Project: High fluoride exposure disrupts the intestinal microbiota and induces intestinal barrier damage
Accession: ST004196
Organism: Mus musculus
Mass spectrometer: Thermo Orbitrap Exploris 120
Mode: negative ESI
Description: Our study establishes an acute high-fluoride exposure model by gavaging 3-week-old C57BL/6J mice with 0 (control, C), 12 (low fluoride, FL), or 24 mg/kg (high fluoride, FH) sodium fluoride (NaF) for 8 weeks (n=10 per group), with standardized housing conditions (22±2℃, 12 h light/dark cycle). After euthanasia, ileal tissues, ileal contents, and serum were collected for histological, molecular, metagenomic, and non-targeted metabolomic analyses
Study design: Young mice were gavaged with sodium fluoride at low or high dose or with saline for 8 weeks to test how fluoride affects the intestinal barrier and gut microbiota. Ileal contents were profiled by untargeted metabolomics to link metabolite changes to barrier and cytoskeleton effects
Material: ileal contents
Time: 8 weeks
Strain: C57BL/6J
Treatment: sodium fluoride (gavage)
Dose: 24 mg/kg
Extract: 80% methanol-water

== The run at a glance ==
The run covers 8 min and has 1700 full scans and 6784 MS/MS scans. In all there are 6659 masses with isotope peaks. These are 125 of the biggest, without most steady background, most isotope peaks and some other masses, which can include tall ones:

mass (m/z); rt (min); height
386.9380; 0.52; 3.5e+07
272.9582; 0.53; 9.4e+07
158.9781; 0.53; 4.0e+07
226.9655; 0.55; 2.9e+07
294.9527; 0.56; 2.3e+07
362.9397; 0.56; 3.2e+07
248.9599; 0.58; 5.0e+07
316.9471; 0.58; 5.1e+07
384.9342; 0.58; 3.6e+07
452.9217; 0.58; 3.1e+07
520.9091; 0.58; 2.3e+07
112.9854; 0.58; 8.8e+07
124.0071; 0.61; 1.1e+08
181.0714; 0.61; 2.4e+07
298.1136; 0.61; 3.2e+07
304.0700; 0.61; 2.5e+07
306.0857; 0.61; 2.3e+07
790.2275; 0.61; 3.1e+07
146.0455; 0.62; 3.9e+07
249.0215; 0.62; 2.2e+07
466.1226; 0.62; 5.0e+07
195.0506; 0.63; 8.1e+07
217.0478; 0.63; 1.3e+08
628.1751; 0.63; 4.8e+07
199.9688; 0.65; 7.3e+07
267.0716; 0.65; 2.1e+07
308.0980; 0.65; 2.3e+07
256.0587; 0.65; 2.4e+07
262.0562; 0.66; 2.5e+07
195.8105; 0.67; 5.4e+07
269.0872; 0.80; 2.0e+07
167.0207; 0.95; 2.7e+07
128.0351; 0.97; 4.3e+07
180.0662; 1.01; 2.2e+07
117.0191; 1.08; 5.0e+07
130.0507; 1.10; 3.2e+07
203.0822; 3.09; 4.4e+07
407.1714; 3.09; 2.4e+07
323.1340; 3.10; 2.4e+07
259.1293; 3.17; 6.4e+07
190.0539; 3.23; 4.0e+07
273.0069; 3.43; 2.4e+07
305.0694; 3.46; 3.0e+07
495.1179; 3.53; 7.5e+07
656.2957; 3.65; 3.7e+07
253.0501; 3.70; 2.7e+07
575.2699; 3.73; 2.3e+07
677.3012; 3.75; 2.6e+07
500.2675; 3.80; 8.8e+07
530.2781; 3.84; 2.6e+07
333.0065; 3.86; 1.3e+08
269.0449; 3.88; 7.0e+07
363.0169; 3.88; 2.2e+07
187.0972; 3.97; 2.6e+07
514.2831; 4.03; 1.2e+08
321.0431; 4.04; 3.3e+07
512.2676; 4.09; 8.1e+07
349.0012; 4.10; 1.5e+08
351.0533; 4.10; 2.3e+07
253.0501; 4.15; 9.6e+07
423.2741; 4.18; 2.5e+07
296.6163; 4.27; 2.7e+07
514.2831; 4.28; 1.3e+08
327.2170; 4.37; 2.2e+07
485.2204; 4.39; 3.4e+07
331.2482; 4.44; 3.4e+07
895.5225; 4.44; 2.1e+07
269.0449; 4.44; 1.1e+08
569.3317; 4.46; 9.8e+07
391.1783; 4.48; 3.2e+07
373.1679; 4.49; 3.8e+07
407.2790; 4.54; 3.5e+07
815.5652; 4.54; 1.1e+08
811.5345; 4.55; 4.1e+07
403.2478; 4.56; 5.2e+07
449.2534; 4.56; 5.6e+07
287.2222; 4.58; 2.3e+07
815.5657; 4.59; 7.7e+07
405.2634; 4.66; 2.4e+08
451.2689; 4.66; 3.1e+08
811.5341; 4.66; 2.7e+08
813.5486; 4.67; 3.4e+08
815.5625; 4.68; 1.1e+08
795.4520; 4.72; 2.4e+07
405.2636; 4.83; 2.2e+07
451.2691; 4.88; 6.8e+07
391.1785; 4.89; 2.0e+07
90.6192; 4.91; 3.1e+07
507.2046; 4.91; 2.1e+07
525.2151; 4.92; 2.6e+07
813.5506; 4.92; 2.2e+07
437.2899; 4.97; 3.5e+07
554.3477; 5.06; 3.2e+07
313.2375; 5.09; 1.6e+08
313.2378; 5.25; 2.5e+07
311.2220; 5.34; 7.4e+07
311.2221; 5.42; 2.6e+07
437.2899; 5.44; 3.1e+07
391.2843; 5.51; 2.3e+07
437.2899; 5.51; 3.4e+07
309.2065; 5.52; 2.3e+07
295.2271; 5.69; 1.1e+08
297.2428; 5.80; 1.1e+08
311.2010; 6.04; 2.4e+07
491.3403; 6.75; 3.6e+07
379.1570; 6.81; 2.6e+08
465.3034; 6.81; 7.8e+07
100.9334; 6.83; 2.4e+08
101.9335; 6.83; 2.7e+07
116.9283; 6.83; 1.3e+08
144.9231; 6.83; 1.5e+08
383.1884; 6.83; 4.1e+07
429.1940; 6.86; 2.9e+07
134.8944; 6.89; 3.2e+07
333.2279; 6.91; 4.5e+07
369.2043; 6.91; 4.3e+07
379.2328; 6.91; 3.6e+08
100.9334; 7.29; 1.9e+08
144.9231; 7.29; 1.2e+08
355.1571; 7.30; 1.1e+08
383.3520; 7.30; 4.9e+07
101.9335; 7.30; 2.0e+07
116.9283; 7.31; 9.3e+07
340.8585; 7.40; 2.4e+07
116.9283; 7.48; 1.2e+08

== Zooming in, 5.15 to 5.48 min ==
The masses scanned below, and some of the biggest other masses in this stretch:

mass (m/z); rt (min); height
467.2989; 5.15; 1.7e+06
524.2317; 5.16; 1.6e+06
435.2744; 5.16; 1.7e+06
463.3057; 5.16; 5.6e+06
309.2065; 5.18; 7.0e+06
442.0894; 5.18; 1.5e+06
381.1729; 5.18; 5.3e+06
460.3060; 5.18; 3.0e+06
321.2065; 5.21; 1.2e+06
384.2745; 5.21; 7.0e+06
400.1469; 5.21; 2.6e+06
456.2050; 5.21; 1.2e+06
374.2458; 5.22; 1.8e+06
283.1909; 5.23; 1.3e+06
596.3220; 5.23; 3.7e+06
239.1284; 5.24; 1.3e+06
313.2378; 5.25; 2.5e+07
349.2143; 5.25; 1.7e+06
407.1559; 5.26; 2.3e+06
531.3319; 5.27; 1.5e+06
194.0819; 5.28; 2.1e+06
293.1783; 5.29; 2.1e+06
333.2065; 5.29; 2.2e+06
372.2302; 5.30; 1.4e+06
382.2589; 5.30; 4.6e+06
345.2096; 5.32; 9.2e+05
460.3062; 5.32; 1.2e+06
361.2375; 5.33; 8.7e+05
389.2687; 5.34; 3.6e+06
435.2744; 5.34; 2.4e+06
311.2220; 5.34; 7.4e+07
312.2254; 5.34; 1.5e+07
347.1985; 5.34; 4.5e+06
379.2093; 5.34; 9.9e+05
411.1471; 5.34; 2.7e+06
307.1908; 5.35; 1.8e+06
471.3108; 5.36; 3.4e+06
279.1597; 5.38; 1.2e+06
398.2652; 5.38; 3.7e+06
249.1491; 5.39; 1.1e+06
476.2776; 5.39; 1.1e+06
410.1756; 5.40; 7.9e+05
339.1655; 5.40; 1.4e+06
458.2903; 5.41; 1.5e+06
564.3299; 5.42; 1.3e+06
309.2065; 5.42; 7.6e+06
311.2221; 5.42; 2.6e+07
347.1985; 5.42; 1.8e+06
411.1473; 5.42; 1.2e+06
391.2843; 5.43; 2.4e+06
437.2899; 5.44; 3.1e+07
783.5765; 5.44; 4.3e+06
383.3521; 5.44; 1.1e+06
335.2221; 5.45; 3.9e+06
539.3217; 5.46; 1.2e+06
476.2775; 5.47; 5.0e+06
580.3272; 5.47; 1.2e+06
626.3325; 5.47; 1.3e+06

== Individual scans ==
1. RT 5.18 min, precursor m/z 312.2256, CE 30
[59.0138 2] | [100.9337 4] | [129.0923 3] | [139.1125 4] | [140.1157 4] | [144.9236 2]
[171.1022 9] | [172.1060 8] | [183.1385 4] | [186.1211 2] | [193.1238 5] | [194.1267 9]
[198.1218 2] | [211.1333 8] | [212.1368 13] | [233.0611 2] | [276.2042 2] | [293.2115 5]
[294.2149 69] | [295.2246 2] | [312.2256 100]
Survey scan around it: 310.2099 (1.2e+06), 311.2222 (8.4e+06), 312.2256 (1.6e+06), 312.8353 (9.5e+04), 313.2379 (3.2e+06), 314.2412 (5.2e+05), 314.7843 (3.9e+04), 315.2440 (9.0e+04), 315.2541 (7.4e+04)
Ion formula C18H31O4-; adduct and structure open. What was isolated is the M+1 isotope of that ion.

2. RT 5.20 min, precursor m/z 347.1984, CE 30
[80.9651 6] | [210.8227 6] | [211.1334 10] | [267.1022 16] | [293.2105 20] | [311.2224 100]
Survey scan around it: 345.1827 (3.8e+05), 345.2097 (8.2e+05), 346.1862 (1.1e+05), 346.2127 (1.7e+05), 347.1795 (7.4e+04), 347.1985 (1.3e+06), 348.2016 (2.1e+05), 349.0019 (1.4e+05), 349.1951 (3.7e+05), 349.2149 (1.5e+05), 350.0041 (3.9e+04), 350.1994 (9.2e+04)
Fragment formulas: 311.2224 C18H31O4-, 211.1334 C12H19O3-. Ion C18H32ClO4-, likely [M+Cl]- of C18H32O4; structure open.

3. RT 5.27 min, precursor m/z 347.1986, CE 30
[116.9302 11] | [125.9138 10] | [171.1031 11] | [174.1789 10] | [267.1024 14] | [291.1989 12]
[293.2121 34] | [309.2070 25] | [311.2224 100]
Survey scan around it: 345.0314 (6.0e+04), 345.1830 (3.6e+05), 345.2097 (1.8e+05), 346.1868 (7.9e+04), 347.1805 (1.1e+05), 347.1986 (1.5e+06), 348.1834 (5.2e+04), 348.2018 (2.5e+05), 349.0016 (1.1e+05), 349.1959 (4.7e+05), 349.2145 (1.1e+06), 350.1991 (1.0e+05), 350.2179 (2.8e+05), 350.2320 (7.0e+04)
Ion C18H32ClO4-, likely [M+Cl]- of C18H32O4; structure open. Another ion of the same compound would help confirm this.

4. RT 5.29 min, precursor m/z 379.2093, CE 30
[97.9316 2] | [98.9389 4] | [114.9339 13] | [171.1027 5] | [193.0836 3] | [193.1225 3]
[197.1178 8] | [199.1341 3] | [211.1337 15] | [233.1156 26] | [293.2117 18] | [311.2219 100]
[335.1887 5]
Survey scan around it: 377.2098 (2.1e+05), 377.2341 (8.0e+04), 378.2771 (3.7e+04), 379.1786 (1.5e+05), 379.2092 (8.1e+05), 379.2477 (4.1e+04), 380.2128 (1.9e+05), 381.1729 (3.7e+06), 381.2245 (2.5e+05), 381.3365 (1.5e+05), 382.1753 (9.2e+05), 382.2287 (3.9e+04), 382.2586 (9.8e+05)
Comes out with scan 2, and together they fit one molecule, C18H32O4, as [M+Cl]- there and [M-H+HCOONa]- here. So this ion is probably C19H32NaO6-.

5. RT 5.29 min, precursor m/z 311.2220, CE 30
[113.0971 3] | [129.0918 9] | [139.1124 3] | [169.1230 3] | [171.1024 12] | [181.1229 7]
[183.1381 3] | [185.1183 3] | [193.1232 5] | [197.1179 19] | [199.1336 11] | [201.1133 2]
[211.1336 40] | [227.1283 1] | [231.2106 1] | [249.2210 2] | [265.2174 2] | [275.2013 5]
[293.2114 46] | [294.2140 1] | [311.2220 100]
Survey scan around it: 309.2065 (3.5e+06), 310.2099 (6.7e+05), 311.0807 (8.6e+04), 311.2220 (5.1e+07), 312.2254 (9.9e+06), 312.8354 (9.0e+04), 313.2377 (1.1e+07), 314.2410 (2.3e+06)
Elutes with scan 2, and together they fit one molecule, C18H32O4, as [M+Cl]- there and [M-H]- here. That would make the ion C18H31O4-.

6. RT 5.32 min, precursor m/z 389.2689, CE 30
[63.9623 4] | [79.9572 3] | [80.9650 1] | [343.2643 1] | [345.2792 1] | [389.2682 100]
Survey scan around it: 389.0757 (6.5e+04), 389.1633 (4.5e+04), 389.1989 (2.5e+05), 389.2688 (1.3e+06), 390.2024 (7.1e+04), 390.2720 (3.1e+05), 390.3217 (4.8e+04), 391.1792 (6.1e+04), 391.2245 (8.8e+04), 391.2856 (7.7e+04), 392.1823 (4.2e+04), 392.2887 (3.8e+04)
Ion formula C24H37O4-; adduct and structure open. This scan alone may not settle the call.

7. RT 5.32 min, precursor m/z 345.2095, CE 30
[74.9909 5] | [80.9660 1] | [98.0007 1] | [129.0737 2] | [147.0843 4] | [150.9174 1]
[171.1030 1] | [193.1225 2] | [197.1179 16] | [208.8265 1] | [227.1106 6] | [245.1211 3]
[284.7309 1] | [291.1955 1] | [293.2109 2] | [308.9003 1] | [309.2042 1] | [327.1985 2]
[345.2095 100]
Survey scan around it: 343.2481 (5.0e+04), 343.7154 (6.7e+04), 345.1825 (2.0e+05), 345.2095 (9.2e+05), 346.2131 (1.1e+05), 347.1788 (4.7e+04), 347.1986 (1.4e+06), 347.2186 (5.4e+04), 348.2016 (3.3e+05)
Assigned ions: 227.1106 C12H19O2S-, 197.1179 C11H17O3-, 147.0843 C7H15OS-, 74.9909 C2H3OS-. Ion formula C18H33O4S-; adduct and structure open. Class: Fatty Acyls.

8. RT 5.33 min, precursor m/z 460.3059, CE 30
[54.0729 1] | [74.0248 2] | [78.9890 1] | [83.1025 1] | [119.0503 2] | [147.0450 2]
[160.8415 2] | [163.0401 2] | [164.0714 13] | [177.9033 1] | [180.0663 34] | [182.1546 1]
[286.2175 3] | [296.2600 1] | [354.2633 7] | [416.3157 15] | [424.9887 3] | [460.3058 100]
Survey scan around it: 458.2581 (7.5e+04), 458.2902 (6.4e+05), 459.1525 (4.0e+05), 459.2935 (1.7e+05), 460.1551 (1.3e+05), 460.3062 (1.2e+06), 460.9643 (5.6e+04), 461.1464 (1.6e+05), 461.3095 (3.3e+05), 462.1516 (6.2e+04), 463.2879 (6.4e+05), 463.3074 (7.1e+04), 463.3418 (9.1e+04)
Fragments: 416.3157 C26H42NO3-, 180.0663 C9H10NO3-, 164.0714 C9H10NO2-. Ion C27H42NO5-, likely [M-H]- of C27H43NO5; structure open. Class: Carboxylic acids and derivatives.

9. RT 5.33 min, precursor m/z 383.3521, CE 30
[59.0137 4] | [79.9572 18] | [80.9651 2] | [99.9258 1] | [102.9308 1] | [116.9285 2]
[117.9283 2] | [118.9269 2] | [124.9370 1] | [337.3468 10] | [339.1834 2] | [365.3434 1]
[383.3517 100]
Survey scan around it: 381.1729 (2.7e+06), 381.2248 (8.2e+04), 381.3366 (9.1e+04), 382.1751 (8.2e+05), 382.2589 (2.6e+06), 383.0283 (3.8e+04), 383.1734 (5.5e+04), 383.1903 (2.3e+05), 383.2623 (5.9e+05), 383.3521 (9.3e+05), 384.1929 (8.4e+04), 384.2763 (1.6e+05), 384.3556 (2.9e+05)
Assigned ions: 337.3468 C23H45O-, 59.0137 C2H3O2-. Ion formula C24H47O3-; adduct and structure open.

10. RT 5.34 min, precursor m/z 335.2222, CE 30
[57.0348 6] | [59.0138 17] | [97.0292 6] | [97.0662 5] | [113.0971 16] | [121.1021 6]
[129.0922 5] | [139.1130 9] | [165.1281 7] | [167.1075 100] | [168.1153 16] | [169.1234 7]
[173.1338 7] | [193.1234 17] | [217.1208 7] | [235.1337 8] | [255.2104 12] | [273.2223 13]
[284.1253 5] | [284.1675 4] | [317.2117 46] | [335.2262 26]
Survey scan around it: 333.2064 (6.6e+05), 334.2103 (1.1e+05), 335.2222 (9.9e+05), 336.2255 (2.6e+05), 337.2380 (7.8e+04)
Ion formula C20H31O4-; adduct and structure open. Class: Fatty Acyls.

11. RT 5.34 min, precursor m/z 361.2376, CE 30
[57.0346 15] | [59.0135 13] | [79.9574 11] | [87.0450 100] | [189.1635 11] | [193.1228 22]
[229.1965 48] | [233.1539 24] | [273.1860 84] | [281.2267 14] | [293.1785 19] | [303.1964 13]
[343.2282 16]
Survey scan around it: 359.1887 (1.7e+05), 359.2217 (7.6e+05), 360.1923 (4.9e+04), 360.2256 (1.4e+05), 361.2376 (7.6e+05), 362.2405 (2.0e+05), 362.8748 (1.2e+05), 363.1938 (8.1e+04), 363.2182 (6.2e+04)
Tentatively the lipid FA 22:5;O2 (C22H34O4, [M-H]-).

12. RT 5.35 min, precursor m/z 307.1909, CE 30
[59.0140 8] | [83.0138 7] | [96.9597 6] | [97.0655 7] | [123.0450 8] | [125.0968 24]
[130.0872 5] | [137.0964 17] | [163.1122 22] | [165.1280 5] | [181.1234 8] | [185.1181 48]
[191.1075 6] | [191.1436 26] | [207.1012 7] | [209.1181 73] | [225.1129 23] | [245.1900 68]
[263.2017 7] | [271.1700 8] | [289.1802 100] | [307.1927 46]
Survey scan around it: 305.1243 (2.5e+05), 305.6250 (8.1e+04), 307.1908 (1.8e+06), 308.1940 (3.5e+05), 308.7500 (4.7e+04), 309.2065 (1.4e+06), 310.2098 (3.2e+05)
Assigned ions: 289.1802 C18H25O3-, 245.1900 C17H25O-, 209.1181 C12H17O3-, 185.1181 C10H17O3-. Ion C18H27O4-, likely [M-H]- of C18H28O4; structure open.

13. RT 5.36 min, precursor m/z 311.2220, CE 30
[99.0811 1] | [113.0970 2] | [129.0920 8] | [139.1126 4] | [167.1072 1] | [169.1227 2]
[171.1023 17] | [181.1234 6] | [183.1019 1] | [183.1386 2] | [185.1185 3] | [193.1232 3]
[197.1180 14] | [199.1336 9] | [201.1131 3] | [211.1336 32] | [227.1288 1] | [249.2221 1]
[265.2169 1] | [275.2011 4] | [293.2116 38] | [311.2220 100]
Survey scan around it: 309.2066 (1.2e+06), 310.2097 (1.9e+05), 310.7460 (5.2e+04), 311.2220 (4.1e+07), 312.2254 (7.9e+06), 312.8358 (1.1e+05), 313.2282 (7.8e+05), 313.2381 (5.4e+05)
Comes out with scan 2, and the two masses fit one molecule, C18H32O4, as [M+Cl]- there and [M-H]- here. So this ion is probably C18H31O4-.

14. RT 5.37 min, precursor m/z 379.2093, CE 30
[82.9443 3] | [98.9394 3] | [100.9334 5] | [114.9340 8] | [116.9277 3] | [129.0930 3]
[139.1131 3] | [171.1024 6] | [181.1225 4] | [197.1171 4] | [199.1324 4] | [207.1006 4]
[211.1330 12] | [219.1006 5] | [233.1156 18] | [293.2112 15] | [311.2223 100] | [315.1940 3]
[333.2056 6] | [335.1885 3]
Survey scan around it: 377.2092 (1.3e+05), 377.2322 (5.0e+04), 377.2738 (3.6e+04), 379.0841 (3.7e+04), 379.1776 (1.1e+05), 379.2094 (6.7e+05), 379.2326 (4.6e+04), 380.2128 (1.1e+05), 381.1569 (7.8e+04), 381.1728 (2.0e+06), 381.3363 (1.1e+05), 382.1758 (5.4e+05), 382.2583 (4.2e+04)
Appears at about the same time as scan 2, and the two masses fit one molecule, C18H32O4, as [M+Cl]- there and [M-H+HCOONa]- here. The ion is then C19H32NaO6-.

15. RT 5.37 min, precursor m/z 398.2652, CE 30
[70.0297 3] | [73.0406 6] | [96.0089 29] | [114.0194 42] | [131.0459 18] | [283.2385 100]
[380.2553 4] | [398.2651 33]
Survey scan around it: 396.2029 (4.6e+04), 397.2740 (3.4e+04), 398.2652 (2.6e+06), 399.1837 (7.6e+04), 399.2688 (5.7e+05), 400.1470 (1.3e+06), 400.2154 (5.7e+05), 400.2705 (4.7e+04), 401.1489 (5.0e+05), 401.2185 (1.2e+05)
Assigned product ions: 283.2385 C16H31N2O2-, 114.0194 C4H4NO3-. Ion formula C20H36N3O5-; adduct and structure open. Class: Carboxylic acids and derivatives.

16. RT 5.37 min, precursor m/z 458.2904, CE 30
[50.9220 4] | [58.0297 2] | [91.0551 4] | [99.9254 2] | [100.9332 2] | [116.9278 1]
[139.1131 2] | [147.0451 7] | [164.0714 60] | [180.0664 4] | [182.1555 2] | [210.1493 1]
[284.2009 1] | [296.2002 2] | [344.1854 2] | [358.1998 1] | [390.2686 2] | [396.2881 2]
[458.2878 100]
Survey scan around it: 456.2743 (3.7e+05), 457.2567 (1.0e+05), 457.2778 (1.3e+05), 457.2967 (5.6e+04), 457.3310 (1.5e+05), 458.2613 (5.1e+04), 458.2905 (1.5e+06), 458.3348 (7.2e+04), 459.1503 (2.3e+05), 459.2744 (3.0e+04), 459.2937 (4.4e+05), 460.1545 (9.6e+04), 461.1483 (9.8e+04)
Fragment formulas: 164.0714 C9H10NO2-, 147.0451 C9H7O2-. Ion C27H40NO5-, likely [M-H]- of C27H41NO5; structure open.

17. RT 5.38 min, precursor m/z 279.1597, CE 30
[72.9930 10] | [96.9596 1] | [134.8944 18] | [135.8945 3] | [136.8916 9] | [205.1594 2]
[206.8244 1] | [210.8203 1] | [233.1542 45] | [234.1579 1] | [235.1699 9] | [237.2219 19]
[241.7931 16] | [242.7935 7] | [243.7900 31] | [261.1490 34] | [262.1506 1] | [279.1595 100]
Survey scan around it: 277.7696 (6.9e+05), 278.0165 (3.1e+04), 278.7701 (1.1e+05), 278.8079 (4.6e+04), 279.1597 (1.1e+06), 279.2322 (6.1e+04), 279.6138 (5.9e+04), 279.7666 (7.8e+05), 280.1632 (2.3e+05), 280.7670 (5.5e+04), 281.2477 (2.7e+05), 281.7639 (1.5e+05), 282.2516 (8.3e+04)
Ion formula C16H23O4-; adduct and structure open.

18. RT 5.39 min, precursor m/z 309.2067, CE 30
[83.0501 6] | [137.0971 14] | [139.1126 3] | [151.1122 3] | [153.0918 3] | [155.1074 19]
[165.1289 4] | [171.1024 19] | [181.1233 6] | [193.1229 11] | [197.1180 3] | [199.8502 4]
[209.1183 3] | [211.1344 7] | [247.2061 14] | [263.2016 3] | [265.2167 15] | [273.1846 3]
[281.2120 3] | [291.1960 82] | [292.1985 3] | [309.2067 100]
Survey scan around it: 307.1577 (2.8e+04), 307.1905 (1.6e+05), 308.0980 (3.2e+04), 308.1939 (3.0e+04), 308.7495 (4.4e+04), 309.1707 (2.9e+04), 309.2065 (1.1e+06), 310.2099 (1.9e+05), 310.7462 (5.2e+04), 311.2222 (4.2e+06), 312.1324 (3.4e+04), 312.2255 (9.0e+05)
Ion formula C18H29O4-; adduct and structure open. Class: Fatty Acyls.

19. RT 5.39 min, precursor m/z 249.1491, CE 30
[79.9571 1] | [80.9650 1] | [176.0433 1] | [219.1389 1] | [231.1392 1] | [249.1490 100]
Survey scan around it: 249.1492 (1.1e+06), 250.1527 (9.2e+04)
Ion formula C15H21O3-; adduct and structure open.
Structure candidates for C15H22O3 [M-H]-, most likely first:
  C=C(C)C1CC2(C)C(=CC1=O)C(O)C(O)CC2C (0.26)
  other (0.74)

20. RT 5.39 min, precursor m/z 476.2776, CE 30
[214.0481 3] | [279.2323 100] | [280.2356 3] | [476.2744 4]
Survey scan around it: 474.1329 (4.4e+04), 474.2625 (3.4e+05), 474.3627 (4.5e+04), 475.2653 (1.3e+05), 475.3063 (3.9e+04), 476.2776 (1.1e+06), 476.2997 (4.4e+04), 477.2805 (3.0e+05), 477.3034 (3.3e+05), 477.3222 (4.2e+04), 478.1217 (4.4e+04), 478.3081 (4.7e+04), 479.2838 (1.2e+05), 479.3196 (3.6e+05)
lysophosphatidylethanolamine; LPE 18:2; C23H44NO7P; [M-H]-. The chain is known only by its carbons and double bonds.

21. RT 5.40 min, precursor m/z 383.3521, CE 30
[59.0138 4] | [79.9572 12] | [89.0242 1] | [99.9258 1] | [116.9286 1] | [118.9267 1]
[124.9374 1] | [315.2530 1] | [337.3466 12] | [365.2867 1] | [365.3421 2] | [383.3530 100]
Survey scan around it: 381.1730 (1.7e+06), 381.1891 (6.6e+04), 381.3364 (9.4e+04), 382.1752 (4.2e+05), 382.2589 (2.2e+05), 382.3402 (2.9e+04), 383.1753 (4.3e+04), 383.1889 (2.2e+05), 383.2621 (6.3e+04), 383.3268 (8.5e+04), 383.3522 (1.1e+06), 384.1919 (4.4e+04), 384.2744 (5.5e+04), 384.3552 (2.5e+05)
Ion formula C24H47O3-; adduct and structure open. Class: Fatty Acyls.

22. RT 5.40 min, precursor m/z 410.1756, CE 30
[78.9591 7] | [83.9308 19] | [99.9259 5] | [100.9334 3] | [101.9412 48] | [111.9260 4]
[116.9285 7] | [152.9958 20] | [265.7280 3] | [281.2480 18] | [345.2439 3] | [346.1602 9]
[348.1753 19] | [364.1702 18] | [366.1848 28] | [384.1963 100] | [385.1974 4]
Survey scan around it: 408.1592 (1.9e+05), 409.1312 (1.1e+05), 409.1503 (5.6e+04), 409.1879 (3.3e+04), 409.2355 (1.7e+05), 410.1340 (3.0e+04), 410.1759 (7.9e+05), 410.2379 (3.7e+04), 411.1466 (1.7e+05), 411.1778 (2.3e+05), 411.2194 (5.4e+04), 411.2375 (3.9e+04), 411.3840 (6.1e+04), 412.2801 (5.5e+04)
Precursor loses CO2 to 366.1848, CH2O2 to 364.1702.

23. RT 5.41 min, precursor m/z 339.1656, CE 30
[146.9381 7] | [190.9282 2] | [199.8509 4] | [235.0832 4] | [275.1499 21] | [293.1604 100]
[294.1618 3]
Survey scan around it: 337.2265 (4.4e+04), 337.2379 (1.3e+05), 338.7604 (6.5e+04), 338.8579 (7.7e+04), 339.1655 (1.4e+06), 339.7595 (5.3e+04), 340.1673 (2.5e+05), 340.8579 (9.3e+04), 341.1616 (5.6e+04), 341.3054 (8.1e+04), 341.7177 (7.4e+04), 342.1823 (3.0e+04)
Candidate ion formulas, none certain: C14H27O9- 0.93. Precursor loses CH2O2 to 293.1604, CH2O2 + H2O to 275.1499.

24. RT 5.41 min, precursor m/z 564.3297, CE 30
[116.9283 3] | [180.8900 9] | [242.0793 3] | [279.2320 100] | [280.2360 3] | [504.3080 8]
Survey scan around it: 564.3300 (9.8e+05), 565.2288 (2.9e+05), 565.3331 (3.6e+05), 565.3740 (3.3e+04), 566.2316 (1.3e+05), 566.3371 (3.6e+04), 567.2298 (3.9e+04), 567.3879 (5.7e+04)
Fragment formulas: 504.3080 C25H47NO7P-, 279.2320 C18H31O2-. Level 3: LPC 18:2 | C26H50NO7P | [M+HCOO]-.

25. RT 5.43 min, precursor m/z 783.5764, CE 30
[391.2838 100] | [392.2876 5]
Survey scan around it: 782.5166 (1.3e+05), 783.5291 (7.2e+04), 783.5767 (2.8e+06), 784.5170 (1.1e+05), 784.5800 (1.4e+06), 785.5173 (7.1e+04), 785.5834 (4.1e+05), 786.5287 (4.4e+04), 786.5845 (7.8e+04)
Ion formula C48H79O8-; adduct and structure open. Class: Steroids and steroid derivatives.

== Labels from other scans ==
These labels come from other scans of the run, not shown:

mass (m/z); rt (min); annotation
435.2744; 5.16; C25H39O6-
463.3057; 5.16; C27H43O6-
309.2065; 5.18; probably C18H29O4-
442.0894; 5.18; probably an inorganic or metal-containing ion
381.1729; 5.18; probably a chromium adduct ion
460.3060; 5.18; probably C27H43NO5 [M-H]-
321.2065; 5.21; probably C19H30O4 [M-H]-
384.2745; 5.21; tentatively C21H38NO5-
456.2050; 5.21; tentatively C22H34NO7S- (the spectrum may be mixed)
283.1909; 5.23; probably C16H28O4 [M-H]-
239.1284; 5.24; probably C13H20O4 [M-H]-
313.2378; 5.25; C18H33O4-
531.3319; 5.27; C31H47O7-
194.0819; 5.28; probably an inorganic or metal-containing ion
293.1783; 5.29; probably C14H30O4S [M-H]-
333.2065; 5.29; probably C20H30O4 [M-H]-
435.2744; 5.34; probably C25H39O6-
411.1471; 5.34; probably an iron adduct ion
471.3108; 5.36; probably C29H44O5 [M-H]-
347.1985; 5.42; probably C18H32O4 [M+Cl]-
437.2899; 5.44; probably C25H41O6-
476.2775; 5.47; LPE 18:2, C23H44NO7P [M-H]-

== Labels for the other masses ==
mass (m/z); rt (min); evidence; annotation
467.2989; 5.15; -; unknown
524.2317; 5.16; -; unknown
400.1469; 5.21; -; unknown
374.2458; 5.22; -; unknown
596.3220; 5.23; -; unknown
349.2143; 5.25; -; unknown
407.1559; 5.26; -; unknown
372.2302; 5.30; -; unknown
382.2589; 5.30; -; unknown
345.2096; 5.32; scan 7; C18H33O4S-
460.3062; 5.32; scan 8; probably C27H43NO5 [M-H]-
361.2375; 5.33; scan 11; tentatively FA 22:5;O2, C22H34O4 [M-H]-
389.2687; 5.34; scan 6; probably C24H37O4-
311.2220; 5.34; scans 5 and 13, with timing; probably [M-H]- of the molecule that gives 347.1985 (C18H32O4)
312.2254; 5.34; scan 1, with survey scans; probably an isotope peak of 311.2220
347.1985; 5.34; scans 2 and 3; probably C18H32O4 [M+Cl]-
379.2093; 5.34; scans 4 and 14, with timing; probably [M-H+HCOONa]- of the molecule that gives 347.1985 (C18H32O4)
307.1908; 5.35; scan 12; probably C18H28O4 [M-H]-
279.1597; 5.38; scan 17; probably C16H23O4-
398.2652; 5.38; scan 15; C20H36N3O5-
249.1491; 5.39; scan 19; C15H21O3-
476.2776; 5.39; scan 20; LPE 18:2, C23H44NO7P [M-H]-
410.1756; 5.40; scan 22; unknown
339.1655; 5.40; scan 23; unknown
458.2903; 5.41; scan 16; probably C27H41NO5 [M-H]-
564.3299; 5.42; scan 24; LPC 18:2, C26H50NO7P [M+HCOO]-
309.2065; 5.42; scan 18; C18H29O4-
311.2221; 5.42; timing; probably [M-H]- of the molecule that gives 347.1985 (C18H32O4)
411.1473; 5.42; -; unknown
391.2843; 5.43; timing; probably an in-source fragment of the molecule that gives 783.5765 (C48H79O8-)
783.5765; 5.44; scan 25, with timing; probably [2M-H]- of the molecule that gives 437.2899 (C24H40O4)
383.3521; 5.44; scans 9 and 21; probably C24H47O3-
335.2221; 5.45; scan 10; C20H31O4-
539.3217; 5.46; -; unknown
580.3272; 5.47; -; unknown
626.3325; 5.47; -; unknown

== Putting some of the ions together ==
- At 5.34 min, 3 masses probably come from one molecule, C18H32O4: 347.1985 [M+Cl]-, 311.2220 [M-H]- and 379.2093 [M-H+HCOONa]-.
- At 5.42 min, 2 masses probably come from one molecule, C18H32O4: 347.1985 [M+Cl]- and 311.2221 [M-H]-.
- At 5.44 min, 2 masses probably come from one molecule, C24H40O4: 437.2899 [M+HCOO]- and 783.5765 [2M-H]-.